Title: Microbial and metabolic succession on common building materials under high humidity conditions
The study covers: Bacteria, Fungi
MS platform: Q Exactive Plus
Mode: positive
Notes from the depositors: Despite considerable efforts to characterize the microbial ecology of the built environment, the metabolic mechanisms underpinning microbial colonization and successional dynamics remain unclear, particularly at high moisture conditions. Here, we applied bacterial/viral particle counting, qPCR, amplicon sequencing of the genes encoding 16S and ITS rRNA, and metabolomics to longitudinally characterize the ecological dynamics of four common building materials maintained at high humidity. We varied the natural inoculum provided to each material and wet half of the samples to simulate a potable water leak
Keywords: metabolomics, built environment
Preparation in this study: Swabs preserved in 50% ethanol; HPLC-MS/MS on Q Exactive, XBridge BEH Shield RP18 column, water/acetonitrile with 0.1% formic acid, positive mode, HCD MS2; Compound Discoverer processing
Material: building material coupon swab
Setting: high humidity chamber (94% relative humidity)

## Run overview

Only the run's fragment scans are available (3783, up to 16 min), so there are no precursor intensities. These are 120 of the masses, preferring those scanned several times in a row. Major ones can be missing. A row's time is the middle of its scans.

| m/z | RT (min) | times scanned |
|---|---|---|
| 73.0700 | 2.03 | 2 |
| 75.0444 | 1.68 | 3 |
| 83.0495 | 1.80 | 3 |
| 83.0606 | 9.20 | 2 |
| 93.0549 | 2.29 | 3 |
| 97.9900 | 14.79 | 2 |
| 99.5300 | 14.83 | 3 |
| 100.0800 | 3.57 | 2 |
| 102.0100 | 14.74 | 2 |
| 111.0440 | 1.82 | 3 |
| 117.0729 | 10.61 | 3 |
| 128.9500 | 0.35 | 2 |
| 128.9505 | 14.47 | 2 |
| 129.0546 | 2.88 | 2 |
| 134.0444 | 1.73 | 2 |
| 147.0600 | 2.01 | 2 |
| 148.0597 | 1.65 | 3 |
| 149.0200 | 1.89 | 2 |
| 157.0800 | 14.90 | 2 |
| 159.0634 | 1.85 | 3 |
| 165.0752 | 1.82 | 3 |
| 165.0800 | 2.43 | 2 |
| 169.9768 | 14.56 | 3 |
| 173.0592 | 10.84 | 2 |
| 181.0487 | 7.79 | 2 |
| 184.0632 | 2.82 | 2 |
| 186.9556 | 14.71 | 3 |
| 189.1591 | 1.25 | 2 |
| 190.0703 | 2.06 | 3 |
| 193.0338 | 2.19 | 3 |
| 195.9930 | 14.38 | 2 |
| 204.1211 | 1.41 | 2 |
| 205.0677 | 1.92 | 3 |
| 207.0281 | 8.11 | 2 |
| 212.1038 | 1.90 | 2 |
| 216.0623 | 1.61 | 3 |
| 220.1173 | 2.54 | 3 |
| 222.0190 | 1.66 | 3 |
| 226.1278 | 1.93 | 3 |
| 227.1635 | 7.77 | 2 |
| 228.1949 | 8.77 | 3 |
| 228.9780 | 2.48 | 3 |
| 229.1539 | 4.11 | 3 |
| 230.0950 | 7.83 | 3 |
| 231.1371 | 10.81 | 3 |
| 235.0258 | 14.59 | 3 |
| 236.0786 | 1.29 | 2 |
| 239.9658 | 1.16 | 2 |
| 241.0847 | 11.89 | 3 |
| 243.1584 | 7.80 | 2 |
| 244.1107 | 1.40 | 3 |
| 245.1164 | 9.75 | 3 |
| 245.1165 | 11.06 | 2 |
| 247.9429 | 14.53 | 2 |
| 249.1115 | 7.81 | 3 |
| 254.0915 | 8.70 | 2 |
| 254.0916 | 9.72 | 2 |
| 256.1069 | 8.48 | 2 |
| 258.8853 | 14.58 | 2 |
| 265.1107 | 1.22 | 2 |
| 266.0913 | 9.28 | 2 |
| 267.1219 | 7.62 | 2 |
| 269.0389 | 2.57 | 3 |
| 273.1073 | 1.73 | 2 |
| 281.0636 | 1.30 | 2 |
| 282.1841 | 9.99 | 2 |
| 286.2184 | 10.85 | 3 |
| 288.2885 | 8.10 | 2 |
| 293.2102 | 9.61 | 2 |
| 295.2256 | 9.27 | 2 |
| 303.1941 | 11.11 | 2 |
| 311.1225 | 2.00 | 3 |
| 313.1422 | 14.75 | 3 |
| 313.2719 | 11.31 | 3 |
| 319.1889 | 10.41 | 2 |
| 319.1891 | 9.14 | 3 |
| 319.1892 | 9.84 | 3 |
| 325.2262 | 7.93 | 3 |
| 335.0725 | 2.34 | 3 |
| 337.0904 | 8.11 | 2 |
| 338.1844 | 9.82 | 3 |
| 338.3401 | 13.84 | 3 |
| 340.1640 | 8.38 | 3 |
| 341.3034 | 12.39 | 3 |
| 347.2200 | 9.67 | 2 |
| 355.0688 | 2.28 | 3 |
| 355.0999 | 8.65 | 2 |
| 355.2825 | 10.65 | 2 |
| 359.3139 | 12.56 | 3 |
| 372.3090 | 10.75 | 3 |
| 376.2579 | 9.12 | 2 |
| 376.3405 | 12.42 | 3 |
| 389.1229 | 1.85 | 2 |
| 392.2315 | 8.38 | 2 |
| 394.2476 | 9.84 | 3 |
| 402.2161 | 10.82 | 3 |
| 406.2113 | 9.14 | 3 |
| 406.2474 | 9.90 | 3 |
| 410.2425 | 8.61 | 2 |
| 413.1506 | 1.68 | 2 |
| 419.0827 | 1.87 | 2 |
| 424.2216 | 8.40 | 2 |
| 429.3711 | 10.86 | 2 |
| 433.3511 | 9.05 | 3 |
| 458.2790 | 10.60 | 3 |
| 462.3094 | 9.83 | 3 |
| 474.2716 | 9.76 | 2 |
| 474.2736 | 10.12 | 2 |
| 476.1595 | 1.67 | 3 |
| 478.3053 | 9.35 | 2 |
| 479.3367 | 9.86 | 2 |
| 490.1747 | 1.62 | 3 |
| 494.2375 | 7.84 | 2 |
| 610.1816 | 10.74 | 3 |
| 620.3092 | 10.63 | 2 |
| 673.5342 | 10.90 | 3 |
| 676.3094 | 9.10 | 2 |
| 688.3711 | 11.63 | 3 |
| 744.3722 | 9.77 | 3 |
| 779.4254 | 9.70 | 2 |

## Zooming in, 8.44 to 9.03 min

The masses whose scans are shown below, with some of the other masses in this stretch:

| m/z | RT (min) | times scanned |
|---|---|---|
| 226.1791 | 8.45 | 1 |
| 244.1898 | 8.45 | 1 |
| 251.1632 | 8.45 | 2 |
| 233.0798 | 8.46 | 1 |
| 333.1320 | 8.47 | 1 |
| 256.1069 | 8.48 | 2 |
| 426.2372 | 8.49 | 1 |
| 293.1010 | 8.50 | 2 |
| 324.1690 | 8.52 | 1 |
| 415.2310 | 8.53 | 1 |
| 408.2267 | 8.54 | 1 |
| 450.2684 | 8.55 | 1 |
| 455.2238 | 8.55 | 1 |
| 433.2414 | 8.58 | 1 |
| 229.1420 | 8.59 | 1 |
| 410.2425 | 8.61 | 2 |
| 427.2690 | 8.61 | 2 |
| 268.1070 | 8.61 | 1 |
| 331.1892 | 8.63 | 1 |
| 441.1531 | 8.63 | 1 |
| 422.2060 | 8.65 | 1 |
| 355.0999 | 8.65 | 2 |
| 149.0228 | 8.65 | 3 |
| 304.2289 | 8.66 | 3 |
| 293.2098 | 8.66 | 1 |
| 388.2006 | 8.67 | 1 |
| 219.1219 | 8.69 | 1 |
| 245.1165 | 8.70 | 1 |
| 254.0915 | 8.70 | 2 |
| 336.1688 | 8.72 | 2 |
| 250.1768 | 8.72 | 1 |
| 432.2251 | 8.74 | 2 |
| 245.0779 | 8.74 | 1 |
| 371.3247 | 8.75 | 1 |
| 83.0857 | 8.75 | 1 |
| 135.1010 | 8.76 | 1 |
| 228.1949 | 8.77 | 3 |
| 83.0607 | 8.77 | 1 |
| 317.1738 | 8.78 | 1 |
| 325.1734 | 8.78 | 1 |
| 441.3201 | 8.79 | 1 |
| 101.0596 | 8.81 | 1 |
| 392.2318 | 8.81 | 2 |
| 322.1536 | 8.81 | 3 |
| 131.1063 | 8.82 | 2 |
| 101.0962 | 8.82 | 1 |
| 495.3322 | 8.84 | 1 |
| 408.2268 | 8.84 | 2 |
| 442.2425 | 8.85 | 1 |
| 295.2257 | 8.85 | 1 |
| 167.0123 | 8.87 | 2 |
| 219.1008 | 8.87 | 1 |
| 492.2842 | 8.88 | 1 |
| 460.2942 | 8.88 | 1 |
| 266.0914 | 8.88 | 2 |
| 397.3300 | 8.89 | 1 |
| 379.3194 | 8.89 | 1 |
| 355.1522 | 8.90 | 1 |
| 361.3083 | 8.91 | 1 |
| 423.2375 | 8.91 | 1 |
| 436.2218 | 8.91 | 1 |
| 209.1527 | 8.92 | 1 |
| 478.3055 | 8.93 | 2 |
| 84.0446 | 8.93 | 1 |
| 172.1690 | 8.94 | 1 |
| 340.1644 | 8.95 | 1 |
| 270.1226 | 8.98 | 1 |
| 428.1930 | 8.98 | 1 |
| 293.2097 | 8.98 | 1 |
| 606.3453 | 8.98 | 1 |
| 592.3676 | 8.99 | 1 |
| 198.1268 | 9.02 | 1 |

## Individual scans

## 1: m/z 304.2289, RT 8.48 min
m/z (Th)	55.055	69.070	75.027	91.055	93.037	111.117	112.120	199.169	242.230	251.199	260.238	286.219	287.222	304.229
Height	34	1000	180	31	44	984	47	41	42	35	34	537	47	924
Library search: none. Tentative formulas, best first: C16H34NO2S+, score 0.45. Losses from the precursor: H2O to 286.219. By mass alone: 111.117 C8H15+, 69.070 C5H9+.

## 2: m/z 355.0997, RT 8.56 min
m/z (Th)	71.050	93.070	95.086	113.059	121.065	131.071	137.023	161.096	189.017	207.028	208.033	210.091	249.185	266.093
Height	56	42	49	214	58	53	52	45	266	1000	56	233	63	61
Ion C16H19O9+, likely [M+H]+ of C16H18O9; structure open. Confidence 0.93.
Annotated peaks: 71.050 = C4H7O+; 93.070 = C7H9+; 95.086 = C7H11+; 113.059 = C6H9O2+; 121.065 = C8H9O+; 131.071 = C6H11O3+; 137.023 = C7H5O3+; 161.096 = C11H13O+; 207.028 = C10H7O5+

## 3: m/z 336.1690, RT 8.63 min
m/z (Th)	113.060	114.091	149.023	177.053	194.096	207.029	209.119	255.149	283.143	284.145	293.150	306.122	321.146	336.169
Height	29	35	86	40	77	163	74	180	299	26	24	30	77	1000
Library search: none. No formula scored well. By mass alone: 114.091 C6H12NO+.

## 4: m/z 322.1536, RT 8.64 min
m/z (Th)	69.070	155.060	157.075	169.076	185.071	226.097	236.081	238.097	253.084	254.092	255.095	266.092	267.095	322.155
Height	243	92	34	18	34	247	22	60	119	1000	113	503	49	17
Tentatively C=CC(C)(C)c1[nH]c2ccccc2c1C=c1nc(O)c(=C)[nH]c1=O (C19H19N3O2, [M+H]+). Confidence 0.70. Likely class: Indoles and derivatives.
Candidates for C19H19N3O2 [M+H]+, with the chance of each: C=CC(C)(C)c1[nH]c2ccccc2c1C=c1nc(O)c(=C)[nH]c1=O 70%; none of these 30%
Annotated peaks: 69.070 = C5H9+; 155.060 = C10H7N2+; 226.097 = C13H12N3O+; 238.097 = C14H12N3O+; 253.084 = C14H11N3O2+•; 254.092 = C14H12N3O2+; 266.092 = C15H12N3O2+; 322.155 = precursor

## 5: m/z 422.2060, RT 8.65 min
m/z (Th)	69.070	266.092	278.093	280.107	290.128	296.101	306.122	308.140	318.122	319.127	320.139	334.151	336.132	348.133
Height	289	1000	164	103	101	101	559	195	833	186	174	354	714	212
Ion C24H28N3O4+, likely [M+H]+ of C24H27N3O4; structure open. Confidence 0.99. Likely class: Indoles and derivatives.
Annotated peaks: 69.070 = C5H9+; 266.092 = C15H12N3O2+; 278.093 = C16H12N3O2+; 280.107 = C16H14N3O2+; 290.128 = C18H16N3O+; 296.101 = C16H14N3O3+; 306.122 = C18H16N3O2+; 308.140 = C18H18N3O2+; 318.122 = C19H16N3O2+; 320.139 = C19H18N3O2+; 336.132 = C19H18N3O3+; 348.133 = C20H18N3O3+

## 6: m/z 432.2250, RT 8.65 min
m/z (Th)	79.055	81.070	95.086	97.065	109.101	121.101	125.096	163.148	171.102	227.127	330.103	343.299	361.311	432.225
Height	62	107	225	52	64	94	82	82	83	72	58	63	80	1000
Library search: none. No formula scored well. By mass alone: 171.102 C9H15O3+, 163.148 C12H19+, 125.096 C8H13O+, 121.101 C9H13+, 109.101 C8H13+, 95.086 C7H11+, 81.070 C6H9+, 79.055 C6H7+.

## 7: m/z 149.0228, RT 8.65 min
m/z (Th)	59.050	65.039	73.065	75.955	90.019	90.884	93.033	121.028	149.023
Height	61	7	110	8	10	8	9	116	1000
The ion is C8H5O3+. Possibly formed in the source.

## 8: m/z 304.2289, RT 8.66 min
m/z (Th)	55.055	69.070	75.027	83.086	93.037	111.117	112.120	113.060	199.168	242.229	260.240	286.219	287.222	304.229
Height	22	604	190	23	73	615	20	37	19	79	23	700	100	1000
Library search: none. Tentative formulas, best first: C16H34NO2S+, score 0.51. If right, neutral C16H33NO2S, [M+H]+. Under C16H34NO2S+: fragments: 286.219 C16H32NOS+, 113.060 C6H9O2+, 111.117 C8H15+, 93.037 C3H9OS+, 75.027 C3H7S+, 69.070 C5H9+. Losses from the precursor: H2O to 286.219.

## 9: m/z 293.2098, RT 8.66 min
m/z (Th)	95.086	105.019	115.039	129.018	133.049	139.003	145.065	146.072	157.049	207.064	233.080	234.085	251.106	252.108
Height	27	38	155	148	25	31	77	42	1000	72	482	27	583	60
Tentative composition C18H29O3+. A better scan would help confirm this. Much of the strong signal is not assigned to this ion.

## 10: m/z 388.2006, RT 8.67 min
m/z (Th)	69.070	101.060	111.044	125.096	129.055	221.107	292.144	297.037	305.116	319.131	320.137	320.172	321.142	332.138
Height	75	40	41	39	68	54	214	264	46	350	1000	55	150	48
Ion C24H26N3O2+, likely [M+H]+ of C24H25N3O2; structure open.

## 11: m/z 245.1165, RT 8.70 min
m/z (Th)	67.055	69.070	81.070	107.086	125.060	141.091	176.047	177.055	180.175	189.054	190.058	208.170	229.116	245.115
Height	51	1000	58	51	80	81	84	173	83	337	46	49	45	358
The ion is C15H17O3+. Confidence 1.00.
Annotated peaks: 67.055 = C5H7+; 69.070 = C5H9+; 81.070 = C6H9+; 107.086 = C8H11+; 125.060 = C7H9O2+; 141.091 = C8H13O2+; 177.055 = C10H9O3+; 189.054 = C11H9O3+; 245.115 = precursor

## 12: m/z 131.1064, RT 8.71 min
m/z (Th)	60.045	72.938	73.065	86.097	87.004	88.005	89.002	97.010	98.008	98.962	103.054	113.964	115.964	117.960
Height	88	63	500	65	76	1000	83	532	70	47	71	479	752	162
Ion C7H15O2+, likely [M+H]+ of C7H14O2; structure open. Much of the strong signal is not assigned to this ion.

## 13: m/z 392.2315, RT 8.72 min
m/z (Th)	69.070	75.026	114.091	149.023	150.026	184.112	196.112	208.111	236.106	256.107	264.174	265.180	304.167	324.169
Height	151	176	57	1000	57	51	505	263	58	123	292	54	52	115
Ion C24H30N3O2+, likely [M+H]+ of C24H29N3O2; structure open. Confidence 0.81.
Annotated peaks: 69.070 = C5H9+; 114.091 = C6H12NO+; 184.112 = C13H14N+; 196.112 = C14H14N+; 208.111 = C15H14N+; 236.106 = C16H14NO+; 256.107 = C14H14N3O2+; 264.174 = C19H22N+; 324.169 = C19H22N3O2+

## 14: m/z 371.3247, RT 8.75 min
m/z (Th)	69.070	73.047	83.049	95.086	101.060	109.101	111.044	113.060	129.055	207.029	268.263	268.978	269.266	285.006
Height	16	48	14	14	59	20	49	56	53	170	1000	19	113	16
The ion is C21H43N2O3+. Confidence 1.00.
Annotated peaks: 101.060 = C5H9O2+; 111.044 = C6H7O2+; 113.060 = C6H9O2+; 129.055 = C6H9O3+; 268.263 = C17H34NO+

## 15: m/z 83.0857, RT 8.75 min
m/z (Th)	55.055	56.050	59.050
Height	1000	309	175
The ion is C6H11+. Possibly formed in the source. Confidence 0.98.
Annotated peaks: 55.055 = C4H7+

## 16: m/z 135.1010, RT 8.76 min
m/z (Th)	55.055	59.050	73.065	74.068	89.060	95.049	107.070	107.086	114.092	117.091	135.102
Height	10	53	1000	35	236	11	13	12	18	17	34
Likely 2-(2-Ethoxyethoxy)ethanol, CCOCCOCCO (C6H14O3, [M+H]+). Confidence 0.80. Likely class: Organooxygen compounds.
Candidates for C6H14O3 [M+H]+, with the chance of each: 2-(2-Ethoxyethoxy)ethanol, CCOCCOCCO 80%; none of these 20%
Annotated peaks: 59.050 = C3H7O+; 73.065 = C4H9O+; 89.060 = C4H9O2+; 135.102 = precursor

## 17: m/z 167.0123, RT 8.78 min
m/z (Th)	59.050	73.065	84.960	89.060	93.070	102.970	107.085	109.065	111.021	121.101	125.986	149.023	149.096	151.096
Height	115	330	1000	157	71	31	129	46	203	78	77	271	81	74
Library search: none. No formula scored well. By mass alone: 59.050 C3H7O+.

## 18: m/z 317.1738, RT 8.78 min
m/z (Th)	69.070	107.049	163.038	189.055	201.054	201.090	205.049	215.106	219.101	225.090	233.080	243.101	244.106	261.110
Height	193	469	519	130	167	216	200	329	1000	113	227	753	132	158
Ion C19H25O4+, likely [M+H]+ of C19H24O4; structure open. Confidence 0.85.
Annotated peaks: 69.070 = C5H9+; 107.049 = C7H7O+; 163.038 = C9H7O3+; 189.055 = C11H9O3+; 201.054 = C12H9O3+; 201.090 = C13H13O2+; 205.049 = C11H9O4+; 215.106 = C14H15O2+; 219.101 = C13H15O3+; 233.080 = C13H13O4+; 243.101 = C15H15O3+

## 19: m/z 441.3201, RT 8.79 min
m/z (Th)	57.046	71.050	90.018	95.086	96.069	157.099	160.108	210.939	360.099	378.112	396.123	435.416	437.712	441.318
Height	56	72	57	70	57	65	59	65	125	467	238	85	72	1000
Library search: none. No formula scored well. By mass alone: 160.108 C6H14N3O2+, 95.086 C7H11+, 71.050 C4H7O+.

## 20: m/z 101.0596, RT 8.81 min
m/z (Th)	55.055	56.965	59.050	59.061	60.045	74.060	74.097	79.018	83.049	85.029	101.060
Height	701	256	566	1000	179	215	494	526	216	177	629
The ion is C5H9O2+. Possibly formed in the source.

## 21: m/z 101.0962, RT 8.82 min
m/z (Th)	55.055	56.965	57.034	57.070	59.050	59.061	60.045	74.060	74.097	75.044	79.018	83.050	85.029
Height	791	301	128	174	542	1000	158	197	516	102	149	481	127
Ion C6H13O+, likely [M+H]+ of C6H12O; structure open.

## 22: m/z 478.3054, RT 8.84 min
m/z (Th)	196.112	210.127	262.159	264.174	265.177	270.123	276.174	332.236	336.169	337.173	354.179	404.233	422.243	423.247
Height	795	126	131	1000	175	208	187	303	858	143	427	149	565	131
Tentatively 29-hydroxyechinulin, C=CC(C)(C)c1[nH]c2c(CC=C(C)CO)cc(CC=C(C)C)cc2c1CC1NC(=O)C(C)NC1=O or a related isomer (C29H39N3O3, [M+H]+). Confidence 0.51.
Annotated peaks: 196.112 = C14H14N+; 210.127 = C15H16N+; 262.159 = C19H20N+; 264.174 = C19H22N+; 270.123 = C15H16N3O2+; 276.174 = C20H22N+; 332.236 = C24H30N+; 336.169 = C20H22N3O2+; 404.233 = C25H30N3O2+; 422.243 = C25H32N3O3+

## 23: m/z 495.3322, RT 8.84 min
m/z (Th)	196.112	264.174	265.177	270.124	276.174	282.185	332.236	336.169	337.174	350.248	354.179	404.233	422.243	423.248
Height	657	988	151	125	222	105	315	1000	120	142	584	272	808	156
Ion C29H43N4O3+, likely [M+NH4]+ of C29H39N3O3; structure open. Confidence 0.99.
Annotated peaks: 196.112 = C14H14N+; 264.174 = C19H22N+; 270.124 = C15H16N3O2+; 276.174 = C20H22N+; 282.185 = C19H24NO+; 332.236 = C24H30N+; 336.169 = C20H22N3O2+; 350.248 = C24H32NO+; 354.179 = C20H24N3O3+; 404.233 = C27H32O3+•; 422.243 = C25H32N3O3+

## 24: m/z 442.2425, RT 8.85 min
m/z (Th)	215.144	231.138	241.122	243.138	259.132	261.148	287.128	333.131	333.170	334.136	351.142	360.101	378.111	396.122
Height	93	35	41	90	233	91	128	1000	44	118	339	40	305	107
Ion C22H36NO8+, likely [M+NH4]+ of C22H32O8; structure open. Much of the strong signal is not assigned to this ion.

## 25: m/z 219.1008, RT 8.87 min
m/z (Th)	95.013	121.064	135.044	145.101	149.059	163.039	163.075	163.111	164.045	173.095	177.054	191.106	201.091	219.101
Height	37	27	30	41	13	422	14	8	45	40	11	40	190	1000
The ion is C13H15O3+. Confidence 1.00.
Annotated peaks: 95.013 = C5H3O2+; 121.064 = C8H9O+; 135.044 = C8H7O2+; 145.101 = C11H13+; 163.039 = C9H7O3+; 173.095 = C12H13O+; 191.106 = C12H15O2+; 201.091 = C13H13O2+; 219.101 = precursor

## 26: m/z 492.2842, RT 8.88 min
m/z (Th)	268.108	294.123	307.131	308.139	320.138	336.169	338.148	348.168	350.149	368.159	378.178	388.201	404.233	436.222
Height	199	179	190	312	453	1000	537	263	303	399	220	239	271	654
Ion C29H38N3O4+, likely [M+H]+ of C29H37N3O4; structure open. Confidence 0.95.
Annotated peaks: 268.108 = C15H14N3O2+; 294.123 = C17H16N3O2+; 308.139 = C18H18N3O2+; 320.138 = C19H18N3O2+; 336.169 = C20H22N3O2+; 338.148 = C19H20N3O3+; 350.149 = C20H20N3O3+; 368.159 = C20H22N3O4+; 388.201 = C24H26N3O2+; 404.233 = C25H30N3O2+; 436.222 = C25H30N3O4+

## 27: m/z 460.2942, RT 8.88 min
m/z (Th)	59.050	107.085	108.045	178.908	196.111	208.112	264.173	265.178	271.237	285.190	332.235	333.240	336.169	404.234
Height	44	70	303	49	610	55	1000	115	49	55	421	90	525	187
Elutes with scan 22, and together they fit one molecule, C29H39N3O3, as [M+H]+ there and [M+H-H2O]+ here. The ion is then C29H38N3O2+.
Annotated peaks: 59.050 = C3H7O+; 107.085 = C8H11+; 108.045 = C6H6NO+; 196.111 = C14H14N+; 208.112 = C15H14N+; 264.173 = C19H22N+; 271.237 = C15H31N2O2+; 332.235 = C24H30N+; 336.169 = C20H22N3O2+; 404.234 = C25H30N3O2+

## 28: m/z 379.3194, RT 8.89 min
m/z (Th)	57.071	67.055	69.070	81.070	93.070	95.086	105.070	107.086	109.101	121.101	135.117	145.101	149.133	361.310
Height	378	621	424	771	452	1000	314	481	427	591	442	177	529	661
The ion is C24H43O3+. Confidence 0.98.
Annotated peaks: 57.071 = C4H9+; 67.055 = C5H7+; 69.070 = C5H9+; 81.070 = C6H9+; 93.070 = C7H9+; 95.086 = C7H11+; 105.070 = C8H9+; 107.086 = C8H11+; 109.101 = C8H13+; 121.101 = C9H13+; 135.117 = C10H15+; 145.101 = C11H13+; 149.133 = C11H17+; 361.310 = C24H41O2+

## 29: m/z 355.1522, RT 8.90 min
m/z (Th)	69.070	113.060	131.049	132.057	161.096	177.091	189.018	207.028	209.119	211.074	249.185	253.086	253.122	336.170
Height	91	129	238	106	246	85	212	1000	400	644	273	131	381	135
Ion C21H23O5+, likely [M+H]+ of C21H22O5; structure open. A better scan would help confirm this. Confidence 0.77.
Annotated peaks: 69.070 = C5H9+; 113.060 = C6H9O2+; 131.049 = C9H7O+; 132.057 = C9H8O+•; 161.096 = C11H13O+; 177.091 = C11H13O2+; 207.028 = C10H7O5+; 211.074 = C14H11O2+; 253.086 = C16H13O3+; 253.122 = C17H17O2+

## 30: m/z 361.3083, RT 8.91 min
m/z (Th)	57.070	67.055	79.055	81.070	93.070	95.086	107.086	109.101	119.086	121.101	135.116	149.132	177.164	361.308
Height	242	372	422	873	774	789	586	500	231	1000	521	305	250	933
The ion is C24H41O2+. Confidence 1.00. Likely class: Fatty Acyls.
Annotated peaks: 57.070 = C4H9+; 67.055 = C5H7+; 79.055 = C6H7+; 81.070 = C6H9+; 93.070 = C7H9+; 95.086 = C7H11+; 107.086 = C8H11+; 109.101 = C8H13+; 119.086 = C9H11+; 121.101 = C9H13+; 135.116 = C10H15+; 149.132 = C11H17+; 177.164 = C13H21+; 361.308 = precursor

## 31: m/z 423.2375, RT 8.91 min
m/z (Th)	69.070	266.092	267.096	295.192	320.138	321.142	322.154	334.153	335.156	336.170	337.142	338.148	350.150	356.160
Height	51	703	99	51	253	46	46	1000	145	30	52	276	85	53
The ion is C24H31N4O3+. Another ion of the same compound would help confirm this. Confidence 0.96.
Annotated peaks: 69.070 = C5H9+; 266.092 = C15H12N3O2+; 295.192 = C18H23N4+; 320.138 = C19H18N3O2+; 322.154 = C19H20N3O2+; 334.153 = C20H20N3O2+; 338.148 = C19H20N3O3+; 350.150 = C20H20N3O3+

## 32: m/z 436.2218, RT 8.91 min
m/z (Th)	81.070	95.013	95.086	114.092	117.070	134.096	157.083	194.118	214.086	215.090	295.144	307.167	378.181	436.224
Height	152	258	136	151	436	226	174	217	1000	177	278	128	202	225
Ion C25H30N3O4+, likely [M+H]+ of C25H29N3O4; structure open. Confidence 0.80.
Annotated peaks: 81.070 = C6H9+; 95.013 = C5H3O2+; 95.086 = C7H11+; 114.092 = C6H12NO+; 117.070 = C9H9+; 134.096 = C9H12N+; 194.118 = C11H16NO2+; 214.086 = C13H12NO2+; 295.144 = C18H19N2O2+; 307.167 = C19H21N3O+•; 378.181 = C22H24N3O3+; 436.224 = precursor

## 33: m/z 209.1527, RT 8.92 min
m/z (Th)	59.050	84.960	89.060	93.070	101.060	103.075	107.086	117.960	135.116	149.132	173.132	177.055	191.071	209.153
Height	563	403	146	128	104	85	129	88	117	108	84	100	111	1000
The ion is C13H21O2+. Confidence 0.92.
Candidates for C13H20O2 [M+H]+, with the chance of each: Carvyl propionate, C=C(C)C1CC=C(C)C(OC(=O)CC)C1 13%; 2,2,9-trimethyl-8,12-dioxatricyclo[7.2.1.01,6]dodec-5-ene, CC12CCC3(O1)C(=CCCC3(C)C)CO2 3%; none of these 84%
Annotated peaks: 59.050 = C3H7O+; 93.070 = C7H9+; 101.060 = C5H9O2+; 103.075 = C5H11O2+; 107.086 = C8H11+; 135.116 = C10H15+; 149.132 = C11H17+; 173.132 = C13H17+; 209.153 = precursor

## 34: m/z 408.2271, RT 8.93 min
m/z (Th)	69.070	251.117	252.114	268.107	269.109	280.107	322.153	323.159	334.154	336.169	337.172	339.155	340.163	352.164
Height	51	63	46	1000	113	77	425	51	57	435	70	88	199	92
Ion C24H30N3O3+, likely [M+H]+ of C24H29N3O3; structure open. Confidence 0.98.
Annotated peaks: 69.070 = C5H9+; 251.117 = C16H15N2O+; 252.114 = C15H14N3O+; 268.107 = C15H14N3O2+; 280.107 = C16H14N3O2+; 322.153 = C19H20N3O2+; 334.154 = C20H20N3O2+; 336.169 = C20H22N3O2+; 352.164 = C20H22N3O3+

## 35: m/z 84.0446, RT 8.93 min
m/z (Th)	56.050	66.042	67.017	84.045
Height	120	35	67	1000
Tentative composition C4H6NO+. Possibly formed in the source. Confidence 0.61.
Annotated peaks: 56.050 = C3H6N+; 67.017 = C4H3O+; 84.045 = precursor

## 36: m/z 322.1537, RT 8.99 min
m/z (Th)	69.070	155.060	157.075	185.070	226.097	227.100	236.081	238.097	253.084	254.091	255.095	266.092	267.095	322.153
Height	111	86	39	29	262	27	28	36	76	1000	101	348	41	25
The ion is C19H20N3O2+. Confidence 1.00. Likely class: Indoles and derivatives.
Annotated peaks: 69.070 = C5H9+; 155.060 = C10H7N2+; 226.097 = C13H12N3O+; 254.091 = C14H12N3O2+; 266.092 = C15H12N3O2+; 322.153 = precursor

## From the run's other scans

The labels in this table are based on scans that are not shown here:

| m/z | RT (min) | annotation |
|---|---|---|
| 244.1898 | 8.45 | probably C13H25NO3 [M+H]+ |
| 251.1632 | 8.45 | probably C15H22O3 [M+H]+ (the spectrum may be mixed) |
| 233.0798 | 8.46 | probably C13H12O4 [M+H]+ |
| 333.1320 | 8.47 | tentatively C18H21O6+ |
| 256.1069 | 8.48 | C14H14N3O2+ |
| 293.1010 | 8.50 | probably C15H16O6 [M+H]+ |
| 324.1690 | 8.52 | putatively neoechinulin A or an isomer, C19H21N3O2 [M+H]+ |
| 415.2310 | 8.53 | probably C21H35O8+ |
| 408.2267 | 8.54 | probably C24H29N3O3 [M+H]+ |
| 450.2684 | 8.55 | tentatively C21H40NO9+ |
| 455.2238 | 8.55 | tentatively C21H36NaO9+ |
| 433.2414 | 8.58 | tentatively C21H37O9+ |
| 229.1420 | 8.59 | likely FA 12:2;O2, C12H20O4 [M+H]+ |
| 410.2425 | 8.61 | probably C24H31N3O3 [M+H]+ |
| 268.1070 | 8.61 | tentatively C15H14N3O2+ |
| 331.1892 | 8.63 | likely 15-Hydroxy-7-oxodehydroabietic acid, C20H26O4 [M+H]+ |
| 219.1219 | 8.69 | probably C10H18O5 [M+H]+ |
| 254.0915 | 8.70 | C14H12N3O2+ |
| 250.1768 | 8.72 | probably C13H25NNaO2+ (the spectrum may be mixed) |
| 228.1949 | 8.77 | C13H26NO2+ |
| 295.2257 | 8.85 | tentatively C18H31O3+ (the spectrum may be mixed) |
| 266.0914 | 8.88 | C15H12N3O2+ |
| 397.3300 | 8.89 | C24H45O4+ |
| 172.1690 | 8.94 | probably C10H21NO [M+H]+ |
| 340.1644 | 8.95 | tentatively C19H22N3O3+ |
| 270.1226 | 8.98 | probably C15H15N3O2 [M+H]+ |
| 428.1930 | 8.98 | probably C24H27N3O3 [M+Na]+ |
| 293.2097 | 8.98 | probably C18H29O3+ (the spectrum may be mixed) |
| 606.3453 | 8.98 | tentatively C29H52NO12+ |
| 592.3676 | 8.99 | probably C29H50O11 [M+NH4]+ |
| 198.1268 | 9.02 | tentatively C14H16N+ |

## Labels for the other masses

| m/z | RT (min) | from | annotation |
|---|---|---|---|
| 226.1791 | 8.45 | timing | probably [M+H-H2O]+ of the molecule that gives 244.1898 (C13H25NO3) |
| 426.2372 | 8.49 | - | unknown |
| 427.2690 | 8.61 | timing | probably [M+NH4]+ of the molecule that gives 410.2425 (C24H31N3O3) |
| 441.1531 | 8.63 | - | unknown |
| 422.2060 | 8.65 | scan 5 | probably C24H27N3O4 [M+H]+ |
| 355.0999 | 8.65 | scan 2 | probably C16H18O9 [M+H]+ |
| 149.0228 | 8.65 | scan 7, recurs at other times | probably C8H5O3+ (perhaps background, or a peak's tail) |
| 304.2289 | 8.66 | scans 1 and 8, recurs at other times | unknown (perhaps background, or a peak's tail) |
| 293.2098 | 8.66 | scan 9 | tentatively C18H29O3+ (the spectrum may be mixed) |
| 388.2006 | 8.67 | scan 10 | probably C24H25N3O2 [M+H]+ |
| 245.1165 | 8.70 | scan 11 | C15H17O3+ |
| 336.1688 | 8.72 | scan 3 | unknown |
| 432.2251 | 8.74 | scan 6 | unknown |
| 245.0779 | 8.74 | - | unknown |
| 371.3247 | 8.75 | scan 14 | C21H43N2O3+ |
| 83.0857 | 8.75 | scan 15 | probably C6H11+ |
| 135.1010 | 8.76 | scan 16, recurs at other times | likely 2-(2-Ethoxyethoxy)ethanol, C6H14O3 [M+H]+, usually a lab contaminant (perhaps background, or a peak's tail) |
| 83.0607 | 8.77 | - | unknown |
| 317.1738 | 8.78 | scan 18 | probably C19H24O4 [M+H]+ |
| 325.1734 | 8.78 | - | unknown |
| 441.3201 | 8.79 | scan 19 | unknown |
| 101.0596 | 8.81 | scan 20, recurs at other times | probably C5H9O2+ (perhaps background, or a peak's tail) |
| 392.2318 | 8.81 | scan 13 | probably C24H29N3O2 [M+H]+ |
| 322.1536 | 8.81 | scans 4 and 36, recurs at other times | tentatively C=CC(C)(C)c1[nH]c2ccccc2c1C=c1nc(O)c(=C)[nH]c1=O, C19H19N3O2 [M+H]+ (perhaps background, or a peak's tail) |
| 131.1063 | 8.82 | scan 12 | probably C7H14O2 [M+H]+ (the spectrum may be mixed) |
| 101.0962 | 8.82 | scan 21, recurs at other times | probably C6H12O [M+H]+ (perhaps background, or a peak's tail) |
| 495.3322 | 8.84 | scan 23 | probably C29H39N3O3 [M+NH4]+ |
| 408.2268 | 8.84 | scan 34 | probably C24H29N3O3 [M+H]+ |
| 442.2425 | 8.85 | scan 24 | probably C22H32O8 [M+NH4]+ (the spectrum may be mixed) |
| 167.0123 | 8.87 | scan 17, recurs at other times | unknown (perhaps background, or a peak's tail) |
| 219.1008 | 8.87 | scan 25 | C13H15O3+ |
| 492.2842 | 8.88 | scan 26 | probably C29H37N3O4 [M+H]+ |
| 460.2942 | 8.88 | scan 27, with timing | probably [M+H-H2O]+ of the molecule that gives 478.3055 (tentatively 29-hydroxyechinulin or an isomer) |
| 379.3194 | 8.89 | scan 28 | C24H43O3+ |
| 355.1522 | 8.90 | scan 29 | probably C21H22O5 [M+H]+ |
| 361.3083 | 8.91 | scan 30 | C24H41O2+ |
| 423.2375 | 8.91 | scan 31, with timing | probably [M+NH4]+ of the molecule that gives 428.1930 (C24H27N3O3) |
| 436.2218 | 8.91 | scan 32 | probably C25H29N3O4 [M+H]+ |
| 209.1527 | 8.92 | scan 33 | C13H21O2+ |
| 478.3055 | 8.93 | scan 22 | tentatively 29-hydroxyechinulin or an isomer, C29H39N3O3 [M+H]+ |
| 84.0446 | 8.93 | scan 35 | tentatively C4H6NO+ |

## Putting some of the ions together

- At 8.45 min, 2 masses probably come from one molecule, C13H25NO3: 244.1898 [M+H]+ and 226.1791 [M+H-H2O]+.
- At 8.61 min, 2 masses probably come from one molecule, C24H31N3O3: 410.2425 [M+H]+ and 427.2690 [M+NH4]+.
- At 8.93 min, 2 masses probably come from one molecule, tentatively 29-hydroxyechinulin or an isomer (C29H39N3O3): 478.3055 [M+H]+ and 460.2942 [M+H-H2O]+.
- At 8.98 min, 2 masses probably come from one molecule, C24H27N3O3: 428.1930 [M+Na]+ and 423.2375 [M+NH4]+.